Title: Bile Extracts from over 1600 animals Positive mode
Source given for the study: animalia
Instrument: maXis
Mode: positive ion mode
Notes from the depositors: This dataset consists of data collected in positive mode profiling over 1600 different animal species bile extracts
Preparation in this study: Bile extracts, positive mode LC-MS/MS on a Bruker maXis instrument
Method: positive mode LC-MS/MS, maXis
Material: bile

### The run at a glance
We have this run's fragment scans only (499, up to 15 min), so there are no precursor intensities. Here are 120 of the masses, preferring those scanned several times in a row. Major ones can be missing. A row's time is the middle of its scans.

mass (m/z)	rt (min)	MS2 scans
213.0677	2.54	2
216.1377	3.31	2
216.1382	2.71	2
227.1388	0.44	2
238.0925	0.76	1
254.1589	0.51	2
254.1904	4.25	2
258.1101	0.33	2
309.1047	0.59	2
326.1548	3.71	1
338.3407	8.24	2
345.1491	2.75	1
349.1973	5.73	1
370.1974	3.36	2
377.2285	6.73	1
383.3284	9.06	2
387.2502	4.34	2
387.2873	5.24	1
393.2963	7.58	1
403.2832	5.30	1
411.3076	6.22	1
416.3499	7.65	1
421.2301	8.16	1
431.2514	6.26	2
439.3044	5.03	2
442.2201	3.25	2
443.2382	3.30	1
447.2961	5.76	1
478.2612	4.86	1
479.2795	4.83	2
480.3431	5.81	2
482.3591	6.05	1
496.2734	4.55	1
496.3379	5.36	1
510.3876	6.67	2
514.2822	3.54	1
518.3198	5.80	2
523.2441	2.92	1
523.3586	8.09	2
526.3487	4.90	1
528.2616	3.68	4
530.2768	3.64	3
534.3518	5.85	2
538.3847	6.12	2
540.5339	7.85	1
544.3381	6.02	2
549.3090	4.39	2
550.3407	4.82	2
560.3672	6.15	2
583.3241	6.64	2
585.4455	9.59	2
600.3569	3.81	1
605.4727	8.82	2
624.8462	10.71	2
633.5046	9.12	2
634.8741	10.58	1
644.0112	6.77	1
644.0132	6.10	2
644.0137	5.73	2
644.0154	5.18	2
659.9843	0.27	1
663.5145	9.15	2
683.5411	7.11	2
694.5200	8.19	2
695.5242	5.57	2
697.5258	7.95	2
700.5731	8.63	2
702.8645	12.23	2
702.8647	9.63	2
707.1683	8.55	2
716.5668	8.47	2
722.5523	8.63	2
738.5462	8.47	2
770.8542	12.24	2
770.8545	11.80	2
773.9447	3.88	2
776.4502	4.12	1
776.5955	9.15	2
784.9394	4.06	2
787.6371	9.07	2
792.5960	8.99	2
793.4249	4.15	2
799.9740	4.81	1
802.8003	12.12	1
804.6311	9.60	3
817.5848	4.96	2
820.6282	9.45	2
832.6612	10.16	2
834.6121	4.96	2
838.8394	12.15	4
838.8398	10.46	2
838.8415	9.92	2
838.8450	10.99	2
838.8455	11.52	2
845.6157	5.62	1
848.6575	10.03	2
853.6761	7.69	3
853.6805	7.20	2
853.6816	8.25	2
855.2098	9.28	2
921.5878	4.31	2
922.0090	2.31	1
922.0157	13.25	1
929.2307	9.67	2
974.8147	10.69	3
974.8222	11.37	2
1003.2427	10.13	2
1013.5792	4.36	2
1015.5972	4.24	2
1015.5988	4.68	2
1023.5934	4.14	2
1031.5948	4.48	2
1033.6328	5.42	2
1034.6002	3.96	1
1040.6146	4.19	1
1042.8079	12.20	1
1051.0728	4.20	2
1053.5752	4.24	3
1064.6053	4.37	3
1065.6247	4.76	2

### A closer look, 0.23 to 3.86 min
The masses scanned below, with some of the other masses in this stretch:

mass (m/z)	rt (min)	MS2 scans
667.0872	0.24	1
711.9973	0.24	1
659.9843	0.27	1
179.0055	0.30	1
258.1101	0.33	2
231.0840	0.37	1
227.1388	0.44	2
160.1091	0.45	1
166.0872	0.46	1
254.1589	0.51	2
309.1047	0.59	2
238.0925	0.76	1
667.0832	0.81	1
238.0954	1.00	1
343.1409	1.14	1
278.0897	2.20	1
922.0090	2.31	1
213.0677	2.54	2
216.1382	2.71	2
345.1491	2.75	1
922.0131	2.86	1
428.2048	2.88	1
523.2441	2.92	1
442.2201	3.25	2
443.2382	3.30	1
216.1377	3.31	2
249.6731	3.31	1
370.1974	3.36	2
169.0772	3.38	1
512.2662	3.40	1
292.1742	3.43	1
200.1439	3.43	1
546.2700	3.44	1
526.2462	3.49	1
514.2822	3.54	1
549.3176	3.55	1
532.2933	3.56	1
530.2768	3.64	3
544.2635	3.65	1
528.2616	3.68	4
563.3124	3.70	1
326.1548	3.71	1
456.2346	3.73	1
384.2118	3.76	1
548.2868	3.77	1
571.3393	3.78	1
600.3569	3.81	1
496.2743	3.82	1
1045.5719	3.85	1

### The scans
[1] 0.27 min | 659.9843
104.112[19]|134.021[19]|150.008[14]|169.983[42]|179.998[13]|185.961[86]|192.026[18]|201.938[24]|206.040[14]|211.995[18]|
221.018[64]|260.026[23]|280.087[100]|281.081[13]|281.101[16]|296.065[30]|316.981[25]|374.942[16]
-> Likely inorganic or metal-containing ion. This scan alone may not settle the call. Estimated probability 0.72.

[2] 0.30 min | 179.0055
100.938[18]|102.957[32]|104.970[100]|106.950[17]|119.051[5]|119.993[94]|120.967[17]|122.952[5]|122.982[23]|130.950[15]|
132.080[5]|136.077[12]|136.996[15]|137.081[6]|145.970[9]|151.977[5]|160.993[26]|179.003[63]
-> Likely inorganic or metal-containing ion. Estimated probability 0.80.

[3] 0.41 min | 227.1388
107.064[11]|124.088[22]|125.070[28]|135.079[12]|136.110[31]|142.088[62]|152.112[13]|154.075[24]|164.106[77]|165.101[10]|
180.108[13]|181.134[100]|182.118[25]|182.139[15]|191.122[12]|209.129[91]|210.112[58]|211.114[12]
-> Ion formula C11H19N2O3+; adduct and structure open. Estimated probability 0.97. Class: Carboxylic acids and derivatives.
Structure candidates for C11H18N2O3 [M+H]+, most likely first:
  cyclo(2-Hydroxy-Pro-Leu), CC(C)CC1NC(=O)C2(O)CCCN2C1=O, p=7%
  Staphyloamide A, CCC(C)C1NC(=O)C2(O)CCCN2C1=O, p=4%
  other, p=89%
Assigned peaks:
  m/z 210.112 C11H16NO3+ (loss of NH3)
  m/z 209.129 C11H17N2O2+ (loss of H2O)
  m/z 182.118 C10H16NO2+ (loss of CH3NO)
  m/z 181.134 C10H17N2O+ (loss of CH2O2)
  m/z 165.101 C9H13N2O+ (loss of C2H6O2)
  m/z 164.106 C10H14NO+ (loss of CH5NO2)
  m/z 136.110 C9H14N+ (loss of C2H5NO3)
  m/z 135.079 C9H11O+ (loss of C2H8N2O2)
  m/z 125.070 C6H9N2O+

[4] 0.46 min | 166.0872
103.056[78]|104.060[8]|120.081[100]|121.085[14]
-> Ion C9H12NO2+, likely [M+H]+ of C9H11NO2; structure open. This scan alone may not settle the call. Estimated probability 0.81.
Structure candidates for C9H11NO2 [M+H]+, most likely first:
  Phenylalanine, NC(Cc1ccccc1)C(=O)O, p=24%
  other, p=76%
Assigned peaks:
  m/z 120.081 C8H10N+ (loss of CH2O2)

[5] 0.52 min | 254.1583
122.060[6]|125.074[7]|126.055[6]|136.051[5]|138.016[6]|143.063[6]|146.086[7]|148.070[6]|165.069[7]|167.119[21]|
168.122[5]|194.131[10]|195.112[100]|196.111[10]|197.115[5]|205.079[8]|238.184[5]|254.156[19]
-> Ion formula probably C11H20N5O2+. This scan alone may not settle the call. Estimated probability 0.71.
Structure candidates for C11H19N5O2 [M+H]+, most likely first:
  Verpacamide A, NC(N)=NCCCC1NC(=O)C2CCCN2C1=O, p=39%
  other, p=61%
Assigned peaks:
  m/z 195.112 C10H15N2O2+ (loss of CH5N3)
  m/z 167.119 C9H15N2O+ (loss of C2H5N3O)
  m/z 136.051 C6H6N3O+
  m/z 126.055 C6H8NO2+
  m/z 122.060 C7H8NO+

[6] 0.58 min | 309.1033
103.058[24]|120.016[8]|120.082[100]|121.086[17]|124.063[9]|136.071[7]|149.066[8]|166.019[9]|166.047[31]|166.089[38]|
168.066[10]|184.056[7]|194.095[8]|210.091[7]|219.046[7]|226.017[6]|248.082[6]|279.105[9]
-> Formula candidates: C11H22N2O4PS+ 0.64; C9H23N2NaO4PS+ 0.10. The first would be C11H21N2O4PS as [M+H]+. Under C11H22N2O4PS+: fragment formulas: 194.095 C7H17NO3P+, 120.082 C8H10N+, 103.058 C5H11S+.

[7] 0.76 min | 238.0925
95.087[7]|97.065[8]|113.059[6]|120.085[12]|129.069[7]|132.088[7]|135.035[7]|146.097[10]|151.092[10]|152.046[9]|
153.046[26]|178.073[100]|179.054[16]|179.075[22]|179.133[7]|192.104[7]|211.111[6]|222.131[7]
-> Precursor loses C2H4O2 to 178.073. Small ions: 146.097 C10H12N+, 95.087 C7H11+.

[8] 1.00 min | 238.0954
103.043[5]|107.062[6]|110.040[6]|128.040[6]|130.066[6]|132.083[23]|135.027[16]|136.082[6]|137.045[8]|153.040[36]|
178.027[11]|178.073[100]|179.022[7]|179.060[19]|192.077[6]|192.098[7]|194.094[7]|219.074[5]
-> Precursor loses C2H4O2 to 178.073.

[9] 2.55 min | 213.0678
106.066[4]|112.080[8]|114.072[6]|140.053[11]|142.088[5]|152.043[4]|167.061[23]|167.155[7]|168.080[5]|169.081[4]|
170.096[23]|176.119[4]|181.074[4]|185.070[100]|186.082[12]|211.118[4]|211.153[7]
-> Ion C12H9N2O2+, likely [M+H]+ of C12H8N2O2; structure open. This scan alone may not settle the call. Estimated probability 0.93.
Structure candidates for C12H8N2O2 [M+H]+, most likely first:
  9H-pyrido[3,4-b]indole-3-carboxylic acid, O=C(O)c1cc2c(cn1)[nH]c1ccccc12, p=22%
  1,6-Phenazinediol, O=c1cccc2[nH]c3c(O)cccc3nc1-2, p=4%
  other, p=74%
Assigned peaks:
  m/z 185.070 C11H9N2O+ (loss of CO)
  m/z 167.061 C11H7N2+ (loss of CH2O2)

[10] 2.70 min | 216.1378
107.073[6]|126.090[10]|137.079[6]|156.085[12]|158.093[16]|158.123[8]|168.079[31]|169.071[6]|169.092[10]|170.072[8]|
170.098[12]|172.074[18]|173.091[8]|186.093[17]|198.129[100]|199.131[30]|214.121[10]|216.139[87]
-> Ion C14H18NO+, likely [M+H]+ of C14H17NO; structure open. Estimated probability 0.78.
Assigned peaks:
  m/z 216.139 precursor
  m/z 198.129 C14H16N+ (loss of H2O)
  m/z 172.074 C11H10NO+ (loss of C3H8)
  m/z 170.098 C12H12N+ (loss of C2H6O)
  m/z 168.079 C12H10N+
  m/z 126.090 C7H12NO+ (loss of C7H6)

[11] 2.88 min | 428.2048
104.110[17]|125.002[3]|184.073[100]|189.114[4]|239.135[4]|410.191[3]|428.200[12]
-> Likely the lipid LPC 9:1;O2 (C17H34NO9P, [M+H]+). Estimated probability 0.73.
Assigned peaks:
  m/z 428.200 precursor
  m/z 189.114 C9H17O4+

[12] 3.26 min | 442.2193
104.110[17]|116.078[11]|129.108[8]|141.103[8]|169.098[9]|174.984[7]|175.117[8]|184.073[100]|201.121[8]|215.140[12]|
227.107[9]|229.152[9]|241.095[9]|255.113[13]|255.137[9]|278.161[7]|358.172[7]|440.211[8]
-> Ion C18H37NO9P+, likely [M+H]+ of C18H36NO9P; structure open. Estimated probability 0.83. Class: Glycerophospholipids. This scan alone may not settle the call.
Assigned peaks:
  m/z 278.161 C12H24NO6+
  m/z 255.137 C10H24O5P+
  m/z 227.107 C15H15O2+
  m/z 169.098 C6H18O3P+

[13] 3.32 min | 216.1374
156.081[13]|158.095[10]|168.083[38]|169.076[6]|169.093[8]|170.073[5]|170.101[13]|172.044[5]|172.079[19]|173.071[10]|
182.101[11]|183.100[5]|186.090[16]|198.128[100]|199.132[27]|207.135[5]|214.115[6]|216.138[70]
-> Ion C14H18NO+, likely [M+H]+ of C14H17NO; structure open. Estimated probability 0.78.
Assigned peaks:
  m/z 216.138 precursor
  m/z 198.128 C14H16N+ (loss of H2O)
  m/z 186.090 C12H12NO+ (loss of C2H6)
  m/z 158.095 C11H12N+ (loss of C3H6O)
  m/z 156.081 C11H10N+ (loss of C3H8O)

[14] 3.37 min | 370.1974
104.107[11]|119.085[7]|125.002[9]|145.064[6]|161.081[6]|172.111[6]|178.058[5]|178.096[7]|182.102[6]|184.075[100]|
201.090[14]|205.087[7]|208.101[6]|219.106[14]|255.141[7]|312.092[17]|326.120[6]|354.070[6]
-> Likely the lipid LPC 7:0 (C15H32NO7P, [M+H]+). This scan alone may not settle the call. Estimated probability 0.74.
Assigned peaks:
  m/z 205.087 C12H13O3+
  m/z 172.111 C12H14N+
  m/z 161.081 C7H13O4+
  m/z 145.064 C10H9O+
  m/z 119.085 C9H11+
  m/z 104.107 C5H14NO+

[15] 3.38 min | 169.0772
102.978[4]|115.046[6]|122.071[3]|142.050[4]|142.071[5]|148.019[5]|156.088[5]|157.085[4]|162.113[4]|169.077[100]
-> Ion formula probably C11H9N2+. This scan alone may not settle the call.

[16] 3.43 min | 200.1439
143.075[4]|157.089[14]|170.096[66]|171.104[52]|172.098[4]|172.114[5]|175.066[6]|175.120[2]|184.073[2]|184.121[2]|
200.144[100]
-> Ion C14H18N+, likely [M+H]+ of C14H17N; structure open. This scan alone may not settle the call. Estimated probability 0.83.
Assigned peaks:
  m/z 200.144 precursor
  m/z 170.096 C12H12N+ (loss of C2H6)

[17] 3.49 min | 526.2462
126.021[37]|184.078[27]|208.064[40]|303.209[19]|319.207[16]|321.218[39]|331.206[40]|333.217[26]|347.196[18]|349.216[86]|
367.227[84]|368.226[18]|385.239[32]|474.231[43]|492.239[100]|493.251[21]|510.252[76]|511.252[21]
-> Ion formula probably C26H40NO8S+. Estimated probability 0.54.
Assigned peaks:
  m/z 347.196 C24H27O2+
  m/z 333.217 C24H29O+
  m/z 321.218 C23H29O+
  m/z 303.209 C23H27+
  m/z 208.064 C7H14NO4S+
  m/z 126.021 C2H8NO3S+

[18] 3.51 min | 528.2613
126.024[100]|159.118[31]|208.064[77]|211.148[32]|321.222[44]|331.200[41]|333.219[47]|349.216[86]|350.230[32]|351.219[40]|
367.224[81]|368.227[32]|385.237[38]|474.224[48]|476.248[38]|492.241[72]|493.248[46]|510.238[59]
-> Ion formula probably C26H42NO8S+. Estimated probability 0.54. Class: Steroids and steroid derivatives.
Assigned peaks:
  m/z 492.241 C26H38NO6S+ (loss of 2 H2O)
  m/z 367.224 C24H31O3+
  m/z 350.230 C20H32NO4+
  m/z 333.219 C24H29O+
  m/z 211.148 C16H19+
  m/z 208.064 C7H14NO4S+
  m/z 159.118 C12H15+

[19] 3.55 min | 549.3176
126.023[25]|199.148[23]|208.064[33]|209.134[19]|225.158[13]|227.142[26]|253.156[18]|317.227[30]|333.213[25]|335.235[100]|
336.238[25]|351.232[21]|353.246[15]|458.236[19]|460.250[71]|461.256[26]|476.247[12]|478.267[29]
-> Ion formula probably C26H49N2O8S+. This ion alone may not settle the call. Estimated probability 0.50.
Assigned peaks:
  m/z 478.267 C26H40NO5S+
  m/z 460.250 C26H38NO4S+
  m/z 317.227 C16H33N2O2S+
  m/z 227.142 C16H19O+
  m/z 225.158 C12H21N2O2+
  m/z 208.064 C7H14NO4S+
  m/z 199.148 C15H19+
  m/z 126.023 C2H8NO3S+

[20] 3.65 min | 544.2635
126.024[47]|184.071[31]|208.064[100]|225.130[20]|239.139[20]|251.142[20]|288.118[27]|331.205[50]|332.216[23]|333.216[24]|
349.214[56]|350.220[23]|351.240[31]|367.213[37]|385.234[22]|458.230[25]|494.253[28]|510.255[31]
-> Formula candidates: C26H43NO9P+ 0.10.

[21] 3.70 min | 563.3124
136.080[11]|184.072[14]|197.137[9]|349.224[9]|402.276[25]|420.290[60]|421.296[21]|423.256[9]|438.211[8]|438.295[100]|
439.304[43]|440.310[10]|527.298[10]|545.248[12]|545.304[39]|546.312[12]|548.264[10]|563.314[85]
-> Ion formula probably C28H48N2NaO6S+. Estimated probability 0.54.
Assigned peaks:
  m/z 563.314 precursor
  m/z 545.304 C28H46N2NaO5S+ (loss of H2O)
  m/z 438.295 C26H41NNaO3+
  m/z 197.137 C12H21S+
  m/z 136.080 C5H14NOS+

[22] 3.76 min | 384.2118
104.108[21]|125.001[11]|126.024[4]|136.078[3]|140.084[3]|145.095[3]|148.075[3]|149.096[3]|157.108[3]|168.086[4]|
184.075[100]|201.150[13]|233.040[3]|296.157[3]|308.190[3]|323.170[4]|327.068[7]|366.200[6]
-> A weak lead: LPC 8:0, C16H34NO7P, [M+H]+. Estimated probability 0.56.
Assigned peaks:
  m/z 366.200 C16H33NO6P+ (loss of H2O)
  m/z 201.150 C11H21O3+
  m/z 125.001 C2H6O4P+
  m/z 104.108 C5H14NO+

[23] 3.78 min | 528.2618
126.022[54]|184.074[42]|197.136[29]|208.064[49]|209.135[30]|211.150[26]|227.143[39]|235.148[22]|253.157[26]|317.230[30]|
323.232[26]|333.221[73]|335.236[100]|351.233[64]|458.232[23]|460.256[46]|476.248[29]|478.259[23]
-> Formula candidates: C26H42NO8S+ 0.24.

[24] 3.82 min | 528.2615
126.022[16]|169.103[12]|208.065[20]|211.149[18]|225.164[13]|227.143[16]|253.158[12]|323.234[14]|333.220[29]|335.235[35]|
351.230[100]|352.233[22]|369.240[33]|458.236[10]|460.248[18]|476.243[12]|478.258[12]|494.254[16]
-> Ion formula probably C26H42NO8S+. Estimated probability 0.69. Class: Steroids and steroid derivatives.
Assigned peaks:
  m/z 369.240 C24H33O3+
  m/z 351.230 C24H31O2+
  m/z 335.235 C24H31O+
  m/z 333.220 C24H29O+
  m/z 323.234 C23H31O+
  m/z 253.158 C18H21O+
  m/z 208.065 C7H14NO4S+
  m/z 126.022 C2H8NO3S+

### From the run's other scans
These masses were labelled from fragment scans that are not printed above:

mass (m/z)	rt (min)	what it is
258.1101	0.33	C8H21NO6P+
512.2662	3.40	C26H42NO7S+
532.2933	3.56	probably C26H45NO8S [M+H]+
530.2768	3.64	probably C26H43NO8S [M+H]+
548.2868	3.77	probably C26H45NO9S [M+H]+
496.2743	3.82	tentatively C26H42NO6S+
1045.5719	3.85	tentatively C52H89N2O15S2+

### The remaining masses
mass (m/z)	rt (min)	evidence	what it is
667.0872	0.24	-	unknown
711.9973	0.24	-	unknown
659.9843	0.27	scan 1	probably an inorganic or metal-containing ion
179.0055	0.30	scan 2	probably an inorganic or metal-containing ion
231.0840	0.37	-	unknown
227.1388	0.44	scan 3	C11H19N2O3+
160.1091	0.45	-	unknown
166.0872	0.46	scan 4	probably C9H11NO2 [M+H]+
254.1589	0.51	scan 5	tentatively C11H20N5O2+
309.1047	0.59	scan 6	unknown
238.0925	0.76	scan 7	unknown
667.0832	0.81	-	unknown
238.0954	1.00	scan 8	unknown
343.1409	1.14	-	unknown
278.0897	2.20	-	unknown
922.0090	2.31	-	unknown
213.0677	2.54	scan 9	probably C12H8N2O2 [M+H]+
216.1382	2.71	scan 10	probably C14H17NO [M+H]+
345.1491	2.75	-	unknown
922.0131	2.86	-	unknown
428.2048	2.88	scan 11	likely LPC 9:1;O2, C17H34NO9P [M+H]+
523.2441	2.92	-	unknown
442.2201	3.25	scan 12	probably C18H36NO9P [M+H]+
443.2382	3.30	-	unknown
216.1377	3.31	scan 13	probably C14H17NO [M+H]+
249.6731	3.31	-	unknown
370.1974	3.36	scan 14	likely LPC 7:0, C15H32NO7P [M+H]+, often an added standard
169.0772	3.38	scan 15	tentatively C11H9N2+
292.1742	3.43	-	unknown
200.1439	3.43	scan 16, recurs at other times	probably C14H17N [M+H]+ (perhaps background, or a peak's tail)
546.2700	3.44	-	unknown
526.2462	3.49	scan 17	tentatively C26H40NO8S+
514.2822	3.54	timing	probably [M+H-H2O]+ of the molecule that gives 532.2933 (C26H45NO8S)
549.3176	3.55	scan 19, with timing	probably [M+NH4]+ of the molecule that gives 532.2933 (C26H45NO8S)
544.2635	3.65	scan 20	unknown
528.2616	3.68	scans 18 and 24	tentatively C26H42NO8S+
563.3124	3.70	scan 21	tentatively C28H48N2NaO6S+
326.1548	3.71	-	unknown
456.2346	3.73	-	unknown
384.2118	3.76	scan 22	tentatively LPC 8:0, C16H34NO7P [M+H]+
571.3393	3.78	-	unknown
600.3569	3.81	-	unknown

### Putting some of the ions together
- At 3.56 min, 3 masses probably come from one molecule, C26H45NO8S: 532.2933 [M+H]+, 549.3176 [M+NH4]+ and 514.2822 [M+H-H2O]+.